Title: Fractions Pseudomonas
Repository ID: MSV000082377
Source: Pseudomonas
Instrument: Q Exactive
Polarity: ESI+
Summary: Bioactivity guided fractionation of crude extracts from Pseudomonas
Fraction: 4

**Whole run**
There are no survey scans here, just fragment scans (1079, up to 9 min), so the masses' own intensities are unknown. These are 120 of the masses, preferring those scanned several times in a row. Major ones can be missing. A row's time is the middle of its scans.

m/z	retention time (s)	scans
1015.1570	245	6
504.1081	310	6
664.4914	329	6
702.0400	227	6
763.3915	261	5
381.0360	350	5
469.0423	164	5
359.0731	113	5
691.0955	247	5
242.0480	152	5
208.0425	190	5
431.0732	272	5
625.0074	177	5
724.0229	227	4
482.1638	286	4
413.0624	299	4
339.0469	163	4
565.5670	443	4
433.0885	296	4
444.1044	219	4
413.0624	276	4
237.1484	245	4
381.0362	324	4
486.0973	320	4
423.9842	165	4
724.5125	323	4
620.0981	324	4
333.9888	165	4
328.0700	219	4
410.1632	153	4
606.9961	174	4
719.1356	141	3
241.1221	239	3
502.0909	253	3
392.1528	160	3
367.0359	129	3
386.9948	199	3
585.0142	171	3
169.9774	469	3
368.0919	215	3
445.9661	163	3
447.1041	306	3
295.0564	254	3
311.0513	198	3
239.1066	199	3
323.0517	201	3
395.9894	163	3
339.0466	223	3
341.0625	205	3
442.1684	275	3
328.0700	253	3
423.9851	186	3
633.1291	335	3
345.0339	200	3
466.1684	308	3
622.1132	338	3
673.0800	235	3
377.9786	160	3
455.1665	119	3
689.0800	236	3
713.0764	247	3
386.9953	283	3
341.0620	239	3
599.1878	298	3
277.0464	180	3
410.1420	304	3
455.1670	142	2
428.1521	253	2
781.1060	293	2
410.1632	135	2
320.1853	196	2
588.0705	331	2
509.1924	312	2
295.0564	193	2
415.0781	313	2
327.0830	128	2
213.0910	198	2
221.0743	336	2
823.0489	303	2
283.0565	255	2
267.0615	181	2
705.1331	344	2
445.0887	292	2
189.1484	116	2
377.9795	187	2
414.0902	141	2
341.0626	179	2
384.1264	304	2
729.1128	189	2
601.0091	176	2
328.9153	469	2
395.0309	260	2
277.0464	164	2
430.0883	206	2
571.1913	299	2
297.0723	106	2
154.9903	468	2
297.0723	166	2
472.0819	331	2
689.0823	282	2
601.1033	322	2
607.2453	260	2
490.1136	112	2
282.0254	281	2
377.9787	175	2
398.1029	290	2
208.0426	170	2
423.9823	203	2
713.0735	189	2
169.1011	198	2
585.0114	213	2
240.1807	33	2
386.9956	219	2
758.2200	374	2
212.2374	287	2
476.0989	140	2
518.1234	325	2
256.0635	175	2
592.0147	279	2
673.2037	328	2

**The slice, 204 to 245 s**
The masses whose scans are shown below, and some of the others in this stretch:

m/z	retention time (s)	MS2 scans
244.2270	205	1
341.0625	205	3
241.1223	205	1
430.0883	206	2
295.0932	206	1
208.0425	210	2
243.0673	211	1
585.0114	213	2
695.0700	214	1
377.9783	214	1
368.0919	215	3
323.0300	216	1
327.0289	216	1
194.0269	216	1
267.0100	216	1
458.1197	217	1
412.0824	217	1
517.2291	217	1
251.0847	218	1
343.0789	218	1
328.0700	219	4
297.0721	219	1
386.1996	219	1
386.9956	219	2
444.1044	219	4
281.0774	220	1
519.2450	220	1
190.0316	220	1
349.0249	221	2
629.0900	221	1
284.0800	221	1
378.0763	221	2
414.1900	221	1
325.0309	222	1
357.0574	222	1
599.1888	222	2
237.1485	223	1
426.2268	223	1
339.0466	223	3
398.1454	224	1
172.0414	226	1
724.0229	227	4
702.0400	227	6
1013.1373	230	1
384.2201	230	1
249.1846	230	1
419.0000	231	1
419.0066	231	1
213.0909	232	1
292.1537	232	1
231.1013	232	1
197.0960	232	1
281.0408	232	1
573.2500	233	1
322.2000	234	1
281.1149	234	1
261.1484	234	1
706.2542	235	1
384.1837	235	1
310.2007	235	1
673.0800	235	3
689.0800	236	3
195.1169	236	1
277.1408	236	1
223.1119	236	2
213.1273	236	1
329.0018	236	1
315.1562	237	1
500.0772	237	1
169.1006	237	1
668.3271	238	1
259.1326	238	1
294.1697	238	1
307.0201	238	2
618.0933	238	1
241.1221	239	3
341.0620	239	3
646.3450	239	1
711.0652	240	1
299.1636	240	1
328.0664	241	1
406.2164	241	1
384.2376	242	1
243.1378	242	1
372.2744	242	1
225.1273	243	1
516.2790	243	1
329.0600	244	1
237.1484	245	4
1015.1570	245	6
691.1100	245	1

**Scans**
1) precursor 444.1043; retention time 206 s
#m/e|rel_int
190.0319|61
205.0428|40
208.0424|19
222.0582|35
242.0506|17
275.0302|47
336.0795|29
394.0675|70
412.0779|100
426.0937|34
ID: Ion C21H22N3O4S2+, likely [M+H]+ of C21H21N3O4S2; structure open.
Annotated peaks: 190.0319 = C10H8NOS+; 205.0428 = C10H9N2OS+; 208.0424 = C10H10NO2S+; 222.0582 = C11H12NO2S+; 275.0302 = C13H11N2OS2+; 336.0795 = C18H14N3O2S+; 394.0675 = C20H16N3O2S2+; 412.0779 = C20H18N3O3S2+ (CH4O lost); 426.0937 = C21H20N3O3S2+ (H2O lost)

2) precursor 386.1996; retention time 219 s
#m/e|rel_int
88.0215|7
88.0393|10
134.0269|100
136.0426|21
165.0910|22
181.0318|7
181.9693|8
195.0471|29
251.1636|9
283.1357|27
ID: Tentative composition C19H32NO5S+.
Annotated peaks: 88.0215 = C3H6NS+; 88.0393 = C3H6NO2+; 134.0269 = C4H8NO2S+; 136.0426 = C4H10NO2S+; 165.0910 = C10H13O2+; 181.0318 = C9H9O2S+; 195.0471 = C10H11O2S+; 251.1636 = C15H23O3+; 283.1357 = C15H23O3S+

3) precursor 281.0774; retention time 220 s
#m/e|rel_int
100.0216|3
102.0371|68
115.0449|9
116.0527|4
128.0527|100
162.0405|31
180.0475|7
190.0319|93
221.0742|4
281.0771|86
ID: [M+H]+ of C13H16N2OS2; best candidate, uncertain: CN1CCSC1C1CSC(c2ccccc2O)=N1.
Possible structures for C13H16N2OS2 [M+H]+ (probability): CN1CCSC1C1CSC(c2ccccc2O)=N1 0.67; not listed 0.33
Annotated peaks: 102.0371 = C4H8NS+; 116.0527 = C5H10NS+; 128.0527 = C6H10NS+; 162.0405 = C6H12NS2+; 180.0475 = C9H10NOS+; 190.0319 = C10H8NOS+ (C3H9NS lost); 221.0742 = C11H13N2OS+ (C2H4S lost); 281.0771 = precursor

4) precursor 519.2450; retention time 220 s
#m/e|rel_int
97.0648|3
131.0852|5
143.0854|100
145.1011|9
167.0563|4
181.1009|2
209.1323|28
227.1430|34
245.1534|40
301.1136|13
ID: By mass alone: 145.1011 C11H13+, 143.0854 C11H11+, 131.0852 C10H11+. Candidate ion formulas, none certain: C24H39O12+, score 0.49; C25H35N4O8+, score 0.10. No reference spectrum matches.

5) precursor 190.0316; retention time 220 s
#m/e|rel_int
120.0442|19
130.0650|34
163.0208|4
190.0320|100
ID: Ion C10H8NOS+, likely [M+H]+ of C10H7NOS; structure open.
Annotated peaks: 120.0442 = C7H6NO+ (C3H2S lost); 130.0650 = C9H8N+ (COS lost); 163.0208 = C9H7OS+ (HCN lost); 190.0320 = precursor

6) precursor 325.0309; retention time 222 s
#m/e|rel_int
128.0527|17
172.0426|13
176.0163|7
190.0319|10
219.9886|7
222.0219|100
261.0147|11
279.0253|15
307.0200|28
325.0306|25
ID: Ion C13H13N2O4S2+, likely [M+H]+ of C13H12N2O4S2; structure open.
Possible structures for C13H12N2O4S2 [M+H]+ (probability): O=C(NC(CS)C(=O)O)c1csc(-c2ccccc2O)n1 (in silico) 0.18; not listed 0.82
Annotated peaks: 172.0426 = C7H10NO2S+; 176.0163 = C9H6NOS+; 190.0319 = C10H8NOS+; 219.9886 = C10H6NOS2+; 222.0219 = C10H8NO3S+; 261.0147 = C12H9N2OS2+ (CH2O2 + H2O lost); 279.0253 = C12H11N2O2S2+ (CH2O2 lost); 307.0200 = C13H11N2O3S2+ (H2O lost); 325.0306 = precursor

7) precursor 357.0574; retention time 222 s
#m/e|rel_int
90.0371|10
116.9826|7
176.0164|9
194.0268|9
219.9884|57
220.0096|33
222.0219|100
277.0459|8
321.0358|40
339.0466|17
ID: Ion C14H17N2O5S2+, likely [M+H]+ of C14H16N2O5S2; structure open. Class: Carboxylic acids and derivatives.
Annotated peaks: 90.0371 = C3H8NS+; 176.0164 = C9H6NOS+; 194.0268 = C9H8NO2S+; 219.9884 = C10H6NOS2+; 220.0096 = C7H10NO3S2+; 222.0219 = C10H8NO3S+; 277.0459 = C13H13N2OS2+ (CH4O4 lost); 321.0358 = C14H13N2O3S2+ (2 H2O lost); 339.0466 = C14H15N2O4S2+ (H2O lost)

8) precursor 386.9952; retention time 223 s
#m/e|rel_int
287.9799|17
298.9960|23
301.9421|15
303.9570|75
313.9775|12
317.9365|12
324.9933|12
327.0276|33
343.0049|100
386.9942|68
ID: Neutral losses: CO2 to 343.0049. Candidate ion formulas, none certain: C13H11N2O8S2+, score 0.71. If right, neutral C13H10N2O8S2, [M+H]+. If C13H11N2O8S2+: assigned ions: 343.0049 C12H11N2O6S2+, 327.0276 C12H11N2O7S+, 324.9933 C12H9N2O5S2+, 313.9775 C11H8NO6S2+, 303.9570 C9H6NO7S2+, 298.9960 C10H7N2O7S+, 287.9799 C9H6NO8S+. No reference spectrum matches.

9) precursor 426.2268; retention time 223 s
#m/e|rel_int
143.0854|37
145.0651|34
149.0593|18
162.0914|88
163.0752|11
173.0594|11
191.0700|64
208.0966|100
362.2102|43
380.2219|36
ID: Tentative composition C25H32NO5+.
Annotated peaks: 143.0854 = C11H11+; 145.0651 = C10H9O+; 149.0593 = C9H9O2+; 162.0914 = C10H12NO+; 163.0752 = C10H11O2+; 173.0594 = C11H9O2+; 191.0700 = C11H11O3+; 208.0966 = C11H14NO3+; 362.2102 = C24H28NO2+ (CH2O2 + H2O lost); 380.2219 = C24H30NO3+ (CH2O2 lost)

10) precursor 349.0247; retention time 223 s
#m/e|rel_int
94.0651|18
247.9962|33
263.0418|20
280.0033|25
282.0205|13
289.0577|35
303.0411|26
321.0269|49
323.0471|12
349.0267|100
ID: By mass alone: 94.0651 C6H8N+. No formula scored well. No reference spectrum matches.

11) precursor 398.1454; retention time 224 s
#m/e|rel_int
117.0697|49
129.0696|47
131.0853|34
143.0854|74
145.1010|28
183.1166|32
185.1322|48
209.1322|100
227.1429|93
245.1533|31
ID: Candidate ion formulas, none certain: C18H24NO9+, score 0.62; C19H28NO4S2+, score 0.18. If right, neutral C18H20O9, [M+NH4]+. If C18H24NO9+: peaks explained: 245.1533 C16H21O2+, 227.1429 C16H19O+, 209.1322 C16H17+, 185.1322 C14H17+, 183.1166 C14H15+, 145.1010 C11H13+, 143.0854 C11H11+, 131.0853 C10H11+, 129.0696 C10H9+, 117.0697 C9H9+. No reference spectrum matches.

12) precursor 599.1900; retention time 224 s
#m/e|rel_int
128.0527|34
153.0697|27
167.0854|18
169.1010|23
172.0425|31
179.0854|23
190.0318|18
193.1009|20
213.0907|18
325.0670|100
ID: By mass alone: 169.1010 C13H13+. No formula scored well. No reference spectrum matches.

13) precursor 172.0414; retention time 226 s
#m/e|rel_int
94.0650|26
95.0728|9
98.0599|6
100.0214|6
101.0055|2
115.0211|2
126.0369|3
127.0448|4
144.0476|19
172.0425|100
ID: Composition C7H10NO2S+; not identified further.
Annotated peaks: 94.0650 = C6H8N+ (CH2O2S lost); 98.0599 = C5H8NO+ (C2H2OS lost); 100.0214 = C4H6NS+ (C3H4O2 lost); 101.0055 = C4H5OS+ (C3H5NO lost); 115.0211 = C5H7OS+ (C2H3NO lost); 126.0369 = C6H8NS+ (CH2O2 lost); 144.0476 = C6H10NOS+ (CO lost); 172.0425 = precursor

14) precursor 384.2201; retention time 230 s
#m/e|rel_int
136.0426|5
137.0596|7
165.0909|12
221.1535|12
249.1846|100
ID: Level 4: C20H33NO4S | [M+H]+.
Annotated peaks: 136.0426 = C4H10NO2S+; 137.0596 = C8H9O2+; 165.0909 = C10H13O2+; 221.1535 = C14H21O2+; 249.1846 = C16H25O2+

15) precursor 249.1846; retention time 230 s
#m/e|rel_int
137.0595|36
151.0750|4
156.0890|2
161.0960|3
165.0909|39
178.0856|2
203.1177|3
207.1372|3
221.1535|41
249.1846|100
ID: Composition C16H25O2+; not identified further.
Annotated peaks: 137.0595 = C8H9O2+; 151.0750 = C9H11O2+ (C7H14 lost); 161.0960 = C11H13O+ (C5H12O lost); 165.0909 = C10H13O2+ (C6H12 lost); 207.1372 = C13H19O2+ (C3H6 lost); 221.1535 = C14H21O2+ (C2H4 lost); 249.1846 = precursor

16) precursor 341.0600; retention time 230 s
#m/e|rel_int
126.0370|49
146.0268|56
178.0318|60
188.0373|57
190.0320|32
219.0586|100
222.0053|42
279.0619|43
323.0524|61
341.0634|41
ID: Ion C14H17N2O4S2+, likely [M+H]+ of C14H16N2O4S2; structure open. Class: Carboxylic acids and derivatives.
Annotated peaks: 126.0370 = C6H8NS+; 146.0268 = C5H8NO2S+; 178.0318 = C9H8NOS+; 188.0373 = C7H10NO3S+; 190.0320 = C10H8NOS+; 219.0586 = C11H11N2OS+; 279.0619 = C13H15N2OS2+ (CH2O3 lost); 323.0524 = C14H15N2O3S2+ (H2O lost); 341.0634 = precursor

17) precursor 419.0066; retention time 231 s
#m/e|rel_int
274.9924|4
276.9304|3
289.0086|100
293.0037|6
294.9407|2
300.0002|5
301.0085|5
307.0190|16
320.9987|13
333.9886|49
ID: Probably not a sample metabolite as such: iron adduct ion, FeC17H15O9+.

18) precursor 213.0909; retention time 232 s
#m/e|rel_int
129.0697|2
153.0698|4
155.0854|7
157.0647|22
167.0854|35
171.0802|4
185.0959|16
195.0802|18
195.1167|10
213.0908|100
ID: Composition C14H13O2+; not identified further.
Annotated peaks: 129.0697 = C10H9+ (C4H4O2 lost); 153.0698 = C12H9+ (C2H4O2 lost); 155.0854 = C12H11+ (C2H2O2 lost); 157.0647 = C11H9O+ (C3H4O lost); 167.0854 = C13H11+ (CH2O2 lost); 171.0802 = C12H11O+ (C2H2O lost); 185.0959 = C13H13O+ (CO lost); 195.0802 = C14H11O+ (H2O lost); 213.0908 = precursor

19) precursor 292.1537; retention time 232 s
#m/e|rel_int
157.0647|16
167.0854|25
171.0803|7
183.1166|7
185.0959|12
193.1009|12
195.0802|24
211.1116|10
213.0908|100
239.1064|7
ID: Ion C16H22NO4+, likely [M+NH4]+ of C16H18O4; structure open.
Annotated peaks: 157.0647 = C11H9O+; 167.0854 = C13H11+; 171.0803 = C12H11O+; 183.1166 = C14H15+; 185.0959 = C13H13O+; 193.1009 = C15H13+; 195.0802 = C14H11O+; 211.1116 = C15H15O+; 213.0908 = C14H13O2+; 239.1064 = C16H15O2+ (2 H2O + NH3 lost)

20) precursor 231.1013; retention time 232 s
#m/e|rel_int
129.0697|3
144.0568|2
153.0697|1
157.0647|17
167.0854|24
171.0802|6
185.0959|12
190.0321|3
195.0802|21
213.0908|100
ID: Composition C14H15O3+; not identified further.
Annotated peaks: 157.0647 = C11H9O+ (C3H6O2 lost); 167.0854 = C13H11+ (CH2O2 + H2O lost); 171.0802 = C12H11O+ (C2H4O2 lost); 185.0959 = C13H13O+ (CH2O2 lost); 195.0802 = C14H11O+ (2 H2O lost); 213.0908 = C14H13O2+ (H2O lost)

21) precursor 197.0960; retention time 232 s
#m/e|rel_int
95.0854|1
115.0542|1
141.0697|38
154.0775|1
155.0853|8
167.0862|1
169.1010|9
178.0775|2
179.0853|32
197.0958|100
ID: Composition C14H13O+; not identified further.
Annotated peaks: 141.0697 = C11H9+ (C3H4O lost); 155.0853 = C12H11+ (C2H2O lost); 169.1010 = C13H13+ (CO lost); 179.0853 = C14H11+ (H2O lost); 197.0958 = precursor

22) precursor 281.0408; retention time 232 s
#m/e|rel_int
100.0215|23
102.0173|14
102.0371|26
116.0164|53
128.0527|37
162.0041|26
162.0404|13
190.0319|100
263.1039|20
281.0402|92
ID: Ion C12H13N2O2S2+, likely [M+H]+ of C12H12N2O2S2; structure open.
Annotated peaks: 100.0215 = C4H6NS+; 102.0371 = C4H8NS+; 116.0164 = C4H6NOS+; 128.0527 = C6H10NS+; 162.0041 = C5H8NOS2+; 190.0319 = C10H8NOS+ (C2H5NOS lost); 281.0402 = precursor

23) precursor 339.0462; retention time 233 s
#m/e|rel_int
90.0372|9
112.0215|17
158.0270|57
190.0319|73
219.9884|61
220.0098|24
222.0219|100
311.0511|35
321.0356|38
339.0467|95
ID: Ion C14H15N2O4S2+, likely [M+H]+ of C14H14N2O4S2; structure open.
Possible structures for C14H14N2O4S2 [M+H]+ (probability): O=CN1C(C(=O)O)CSC1C1CSC(c2ccccc2O)=N1 (in silico) 0.13; not listed 0.87
Annotated peaks: 90.0372 = C3H8NS+; 112.0215 = C5H6NS+; 158.0270 = C6H8NO2S+; 190.0319 = C10H8NOS+; 219.9884 = C10H6NOS2+; 220.0098 = C7H10NO3S2+; 222.0219 = C10H8NO3S+; 311.0511 = C13H15N2O3S2+ (CO lost); 321.0356 = C14H13N2O3S2+ (H2O lost); 339.0467 = precursor

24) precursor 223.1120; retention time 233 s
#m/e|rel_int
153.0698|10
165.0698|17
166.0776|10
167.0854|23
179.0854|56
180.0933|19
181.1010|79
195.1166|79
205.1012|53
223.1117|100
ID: Composition C16H15O+; not identified further.
Annotated peaks: 153.0698 = C12H9+ (C4H6O lost); 165.0698 = C13H9+ (C3H6O lost); 166.0776 = C13H10+•; 167.0854 = C13H11+ (C3H4O lost); 179.0854 = C14H11+ (C2H4O lost); 180.0933 = C14H12+•; 181.1010 = C14H13+ (C2H2O lost); 195.1166 = C15H15+ (CO lost); 205.1012 = C16H13+ (H2O lost); 223.1117 = precursor

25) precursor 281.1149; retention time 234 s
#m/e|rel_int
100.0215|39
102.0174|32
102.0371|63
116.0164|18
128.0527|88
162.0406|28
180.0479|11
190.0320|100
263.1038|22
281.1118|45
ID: Composition C16H18NaO3+; not identified further. This ion alone may not settle the call. Much of the strong signal is not assigned to this ion.

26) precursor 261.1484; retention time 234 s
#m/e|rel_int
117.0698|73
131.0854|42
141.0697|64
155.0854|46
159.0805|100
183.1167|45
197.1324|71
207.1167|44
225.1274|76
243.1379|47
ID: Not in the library, but it fragments like Damsin (C=C1C(=O)OC2C1CCC(C)C1CCC(=O)C12C) offset by +12.0000 = +C. Formula C16H20O3, [M+H]+. The scaffold is a hypothesis.
Annotated peaks: 117.0698 = C9H9+; 131.0854 = C10H11+; 141.0697 = C11H9+; 155.0854 = C12H11+; 159.0805 = C11H11O+; 183.1167 = C14H15+ (C2H6O3 lost); 197.1324 = C15H17+ (CH2O2 + H2O lost); 207.1167 = C16H15+ (3 H2O lost); 225.1274 = C16H17O+ (2 H2O lost); 243.1379 = C16H19O2+ (H2O lost)

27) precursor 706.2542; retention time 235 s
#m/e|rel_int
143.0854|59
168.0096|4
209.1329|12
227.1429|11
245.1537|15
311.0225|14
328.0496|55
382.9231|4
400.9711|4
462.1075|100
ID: Candidate ion formulas, none certain: C30H44NO18+, score 0.83. If right, neutral C30H40O18, [M+NH4]+. If C30H44NO18+: fragment formulas: 462.1075 C14H24NO16+, 328.0496 C9H14NO12+, 245.1537 C16H21O2+, 227.1429 C16H19O+, 209.1329 C16H17+, 143.0854 C11H11+. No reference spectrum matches.

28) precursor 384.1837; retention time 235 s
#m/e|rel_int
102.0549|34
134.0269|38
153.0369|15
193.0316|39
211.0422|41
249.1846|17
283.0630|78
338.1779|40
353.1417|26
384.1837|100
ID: Tentative composition C19H30NO5S+.
Annotated peaks: 102.0549 = C4H8NO2+; 134.0269 = C4H8NO2S+; 153.0369 = C8H9OS+; 193.0316 = C10H9O2S+; 211.0422 = C10H11O3S+; 249.1846 = C16H25O2+; 283.0630 = C13H15O5S+; 338.1779 = C18H28NO3S+ (CH2O2 lost); 353.1417 = C18H25O5S+ (CH5N lost); 384.1837 = precursor

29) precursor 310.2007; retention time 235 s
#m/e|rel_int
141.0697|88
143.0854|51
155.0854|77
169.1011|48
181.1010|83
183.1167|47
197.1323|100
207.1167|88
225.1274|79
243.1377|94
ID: Ion C17H28NO4+, likely [M+NH4]+ of C17H24O4; structure open.
Annotated peaks: 141.0697 = C11H9+; 143.0854 = C11H11+; 155.0854 = C12H11+; 169.1011 = C13H13+; 181.1010 = C14H13+; 183.1167 = C14H15+; 197.1323 = C15H17+; 207.1167 = C16H15+; 225.1274 = C16H17O+; 243.1377 = C16H19O2+

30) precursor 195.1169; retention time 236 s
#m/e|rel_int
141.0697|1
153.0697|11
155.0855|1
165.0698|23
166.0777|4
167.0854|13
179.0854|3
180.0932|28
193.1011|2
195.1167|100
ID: Composition C15H15+; not identified further.
Annotated peaks: 141.0697 = C11H9+ (C4H6 lost); 153.0697 = C12H9+ (C3H6 lost); 155.0855 = C12H11+ (C3H4 lost); 165.0698 = C13H9+ (C2H6 lost); 166.0777 = C13H10+•; 167.0854 = C13H11+ (C2H4 lost); 179.0854 = C14H11+ (CH4 lost); 180.0932 = C14H12+•; 195.1167 = precursor

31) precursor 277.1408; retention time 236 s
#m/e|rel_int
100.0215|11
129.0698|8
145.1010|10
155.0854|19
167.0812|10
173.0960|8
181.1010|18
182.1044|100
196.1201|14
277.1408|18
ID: Composition C14H22NaO4+; not identified further. This ion alone may not settle the call. Much of the strong signal is not assigned to this ion.

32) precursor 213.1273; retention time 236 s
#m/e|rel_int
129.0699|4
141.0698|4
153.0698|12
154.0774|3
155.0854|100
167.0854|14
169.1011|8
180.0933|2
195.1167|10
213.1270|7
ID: Composition C15H17O+; not identified further. Class: Naphthalenes.
Annotated peaks: 153.0698 = C12H9+ (C3H8O lost); 155.0854 = C12H11+ (C3H6O lost); 167.0854 = C13H11+ (C2H6O lost); 169.1011 = C13H13+ (C2H4O lost); 195.1167 = C15H15+ (H2O lost); 213.1270 = precursor

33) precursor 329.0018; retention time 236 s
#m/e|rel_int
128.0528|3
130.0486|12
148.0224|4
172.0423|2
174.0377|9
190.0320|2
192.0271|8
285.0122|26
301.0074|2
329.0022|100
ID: Ion C13H10N2NaO3S2+, likely [M+Na]+ of C13H10N2O3S2; structure open. Class: Carboxylic acids and derivatives. This ion alone may not settle the call.
Annotated peaks: 148.0224 = C8H6NS+; 174.0377 = C10H8NS+; 190.0320 = C10H8NOS+; 285.0122 = C12H10N2NaOS2+ (CO2 lost); 301.0074 = C12H10N2NaO2S2+ (CO lost); 329.0022 = precursor

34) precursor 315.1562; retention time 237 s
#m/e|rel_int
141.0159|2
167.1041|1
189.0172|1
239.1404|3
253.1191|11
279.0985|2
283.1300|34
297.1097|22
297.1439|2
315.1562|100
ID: Comes out with scan 29, and together they fit one molecule, C17H24O4, as [M+NH4]+ there and [M+Na]+ here. That would make the ion C17H24NaO4+.
Annotated peaks: 141.0159 = C4H6NaO4+; 239.1404 = C15H20NaO+ (C2H4O3 lost); 253.1191 = C15H18NaO2+ (C2H6O2 lost); 283.1300 = C16H20NaO3+ (CH4O lost); 315.1562 = precursor

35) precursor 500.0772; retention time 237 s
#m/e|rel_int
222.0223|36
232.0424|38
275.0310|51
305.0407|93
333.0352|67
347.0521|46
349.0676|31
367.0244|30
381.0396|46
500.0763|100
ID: Ion C23H22N3O4S3+, likely [M+H]+ of C23H21N3O4S3; structure open.
Annotated peaks: 222.0223 = C10H8NO3S+; 275.0310 = C13H11N2OS2+; 333.0352 = C15H13N2O3S2+; 347.0521 = C16H15N2O3S2+; 349.0676 = C16H17N2O3S2+; 367.0244 = C15H15N2O3S3+; 381.0396 = C16H17N2O3S3+; 500.0763 = precursor

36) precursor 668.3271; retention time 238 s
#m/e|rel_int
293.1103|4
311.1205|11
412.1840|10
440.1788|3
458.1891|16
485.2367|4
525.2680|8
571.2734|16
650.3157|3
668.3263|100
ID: Ion C32H47N5NaO9+, likely [M+Na]+ of C32H47N5O9; structure open. Class: Polypeptides.
Annotated peaks: 650.3157 = C32H45N5NaO8+ (H2O lost); 668.3263 = precursor

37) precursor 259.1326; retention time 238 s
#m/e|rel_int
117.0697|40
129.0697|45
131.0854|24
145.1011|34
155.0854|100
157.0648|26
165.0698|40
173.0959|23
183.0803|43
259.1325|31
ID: Composition C16H19O3+; not identified further.
Annotated peaks: 117.0697 = C9H9+; 129.0697 = C10H9+; 131.0854 = C10H11+; 145.1011 = C11H13+; 155.0854 = C12H11+; 157.0648 = C11H9O+; 165.0698 = C13H9+; 173.0959 = C12H13O+ (C4H6O2 lost); 183.0803 = C13H11O+ (C3H8O2 lost); 259.1325 = precursor

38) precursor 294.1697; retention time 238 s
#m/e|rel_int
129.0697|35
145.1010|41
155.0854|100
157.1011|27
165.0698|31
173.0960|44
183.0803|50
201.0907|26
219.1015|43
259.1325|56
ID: Composition C16H24NO4+; not identified further.
Annotated peaks: 129.0697 = C10H9+; 145.1010 = C11H13+; 155.0854 = C12H11+; 157.1011 = C12H13+; 165.0698 = C13H9+; 173.0960 = C12H13O+; 183.0803 = C13H11O+; 201.0907 = C13H13O2+; 219.1015 = C13H15O3+ (C3H9NO lost); 259.1325 = C16H19O3+ (H2O + NH3 lost)

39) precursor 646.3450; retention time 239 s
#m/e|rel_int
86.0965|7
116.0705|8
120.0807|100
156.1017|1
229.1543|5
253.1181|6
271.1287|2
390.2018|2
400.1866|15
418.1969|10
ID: Appears at about the same time as scan 36, and the two masses fit one molecule, C32H47N5O9, as [M+Na]+ there and [M+H]+ here. So this ion is probably C32H48N5O9+.
Annotated peaks: 86.0965 = C5H12N+; 116.0705 = C5H10NO2+; 120.0807 = C8H10N+; 229.1543 = C11H21N2O3+; 253.1181 = C12H17N2O4+; 400.1866 = C21H26N3O5+; 418.1969 = C21H28N3O6+

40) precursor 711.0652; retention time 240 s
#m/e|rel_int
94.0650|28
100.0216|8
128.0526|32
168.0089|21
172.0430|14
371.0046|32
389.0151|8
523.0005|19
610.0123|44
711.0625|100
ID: By mass alone: 94.0650 C6H8N+. No formula scored well. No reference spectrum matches.

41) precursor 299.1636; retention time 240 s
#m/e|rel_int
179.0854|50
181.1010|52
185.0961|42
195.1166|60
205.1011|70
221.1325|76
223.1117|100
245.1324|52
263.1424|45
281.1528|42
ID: Composition C19H23O3+; not identified further.
Annotated peaks: 179.0854 = C14H11+; 181.1010 = C14H13+; 185.0961 = C13H13O+; 195.1166 = C15H15+; 205.1011 = C16H13+; 221.1325 = C17H17+ (C2H6O3 lost); 223.1117 = C16H15O+ (C3H8O2 lost); 245.1324 = C19H17+ (3 H2O lost); 263.1424 = C19H19O+ (2 H2O lost); 281.1528 = C19H21O2+ (H2O lost)

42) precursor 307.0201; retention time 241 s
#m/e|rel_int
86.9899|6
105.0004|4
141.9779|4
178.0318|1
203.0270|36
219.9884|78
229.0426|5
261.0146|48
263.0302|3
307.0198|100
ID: Appears at about the same time as scan 33, and the two masses fit one molecule, C13H10N2O3S2, as [M+Na]+ there and [M+H]+ here. The ion is then C13H11N2O3S2+.
Annotated peaks: 86.9899 = C3H3OS+; 105.0004 = C3H5O2S+; 141.9779 = C5H4NS2+; 203.0270 = C10H7N2OS+; 219.9884 = C10H6NOS2+ (C3H5NO2 lost); 229.0426 = C12H9N2OS+ (CH2O2S lost); 261.0146 = C12H9N2OS2+ (CH2O2 lost); 263.0302 = C12H11N2OS2+ (CO2 lost); 307.0198 = precursor

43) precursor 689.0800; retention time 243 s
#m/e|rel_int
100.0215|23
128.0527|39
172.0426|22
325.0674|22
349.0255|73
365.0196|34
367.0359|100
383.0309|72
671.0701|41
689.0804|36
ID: Neutral losses: H2O to 671.0701. No formula scored well. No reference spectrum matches.

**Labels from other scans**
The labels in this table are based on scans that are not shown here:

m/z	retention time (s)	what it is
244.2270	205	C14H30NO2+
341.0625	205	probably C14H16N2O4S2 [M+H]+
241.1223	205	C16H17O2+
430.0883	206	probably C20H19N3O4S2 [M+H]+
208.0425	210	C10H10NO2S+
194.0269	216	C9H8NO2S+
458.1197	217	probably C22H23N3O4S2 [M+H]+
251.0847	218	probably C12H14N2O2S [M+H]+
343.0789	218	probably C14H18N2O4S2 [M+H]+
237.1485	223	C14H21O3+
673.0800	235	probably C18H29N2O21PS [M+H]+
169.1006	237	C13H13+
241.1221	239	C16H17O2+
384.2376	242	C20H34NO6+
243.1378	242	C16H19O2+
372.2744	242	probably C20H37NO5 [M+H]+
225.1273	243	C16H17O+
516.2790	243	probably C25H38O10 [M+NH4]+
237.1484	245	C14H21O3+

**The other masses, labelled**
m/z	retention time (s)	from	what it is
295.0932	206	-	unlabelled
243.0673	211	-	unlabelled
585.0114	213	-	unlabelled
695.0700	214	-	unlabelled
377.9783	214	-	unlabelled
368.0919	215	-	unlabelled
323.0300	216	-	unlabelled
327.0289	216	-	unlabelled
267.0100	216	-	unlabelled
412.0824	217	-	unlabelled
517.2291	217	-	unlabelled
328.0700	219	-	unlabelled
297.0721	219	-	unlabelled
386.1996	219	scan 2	tentatively C19H32NO5S+
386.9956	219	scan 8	unlabelled
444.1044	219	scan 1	probably C21H21N3O4S2 [M+H]+
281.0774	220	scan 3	tentatively CN1CCSC1C1CSC(c2ccccc2O)=N1, C13H16N2OS2 [M+H]+
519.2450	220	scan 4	unlabelled
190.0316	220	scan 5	probably C10H7NOS [M+H]+
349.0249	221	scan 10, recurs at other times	unlabelled (perhaps background, or a peak's tail)
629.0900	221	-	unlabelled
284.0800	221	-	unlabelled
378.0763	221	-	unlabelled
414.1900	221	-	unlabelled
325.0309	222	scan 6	probably C13H12N2O4S2 [M+H]+
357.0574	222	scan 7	probably C14H16N2O5S2 [M+H]+
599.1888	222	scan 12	unlabelled
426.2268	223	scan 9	tentatively C25H32NO5+
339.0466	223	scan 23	probably C14H14N2O4S2 [M+H]+
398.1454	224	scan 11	unlabelled
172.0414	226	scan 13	C7H10NO2S+
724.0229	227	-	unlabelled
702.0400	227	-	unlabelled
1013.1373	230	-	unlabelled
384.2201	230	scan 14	probably C20H33NO4S [M+H]+
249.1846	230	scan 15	C16H25O2+
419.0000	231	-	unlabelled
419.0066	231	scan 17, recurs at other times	probably an iron adduct ion (perhaps background, or a peak's tail)
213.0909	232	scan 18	C14H13O2+
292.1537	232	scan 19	probably C16H18O4 [M+NH4]+
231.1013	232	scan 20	C14H15O3+
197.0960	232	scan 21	C14H13O+
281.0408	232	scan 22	probably C12H12N2O2S2 [M+H]+
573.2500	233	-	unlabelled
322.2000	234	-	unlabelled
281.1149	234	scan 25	probably C16H18NaO3+ (the spectrum may be mixed)
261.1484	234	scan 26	probably C16H20O3 [M+H]+
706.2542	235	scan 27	unlabelled
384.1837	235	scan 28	tentatively C19H30NO5S+
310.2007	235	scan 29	probably C17H24O4 [M+NH4]+
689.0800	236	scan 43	unlabelled
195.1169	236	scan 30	C15H15+
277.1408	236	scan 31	probably C14H22NaO4+ (the spectrum may be mixed)
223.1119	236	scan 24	C16H15O+
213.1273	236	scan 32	C15H17O+
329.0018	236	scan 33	probably C13H10N2O3S2 [M+Na]+
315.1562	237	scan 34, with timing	probably [M+Na]+ of the molecule that gives 310.2007 (C17H24O4)
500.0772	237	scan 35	probably C23H21N3O4S3 [M+H]+
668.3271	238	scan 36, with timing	probably [M+Na]+ of the molecule that gives 646.3450 (C32H47N5O9)
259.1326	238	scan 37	C16H19O3+
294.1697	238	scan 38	C16H24NO4+
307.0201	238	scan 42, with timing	probably [M+H]+ of the molecule that gives 329.0018 (C13H10N2O3S2)
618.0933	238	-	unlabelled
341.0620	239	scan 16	probably C14H16N2O4S2 [M+H]+
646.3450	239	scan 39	probably C32H47N5O9 [M+H]+
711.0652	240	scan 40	unlabelled
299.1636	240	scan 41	C19H23O3+
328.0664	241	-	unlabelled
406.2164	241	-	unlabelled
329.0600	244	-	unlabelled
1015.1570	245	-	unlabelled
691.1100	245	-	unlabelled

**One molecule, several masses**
- At 235 s, 2 masses probably come from one molecule, C17H24O4: 310.2007 [M+NH4]+ and 315.1562 [M+Na]+.
- At 236 s, 2 masses probably come from one molecule, C13H10N2O3S2: 329.0018 [M+Na]+ and 307.0201 [M+H]+.
- At 239 s, 2 masses probably come from one molecule, C32H47N5O9: 646.3450 [M+H]+ and 668.3271 [M+Na]+.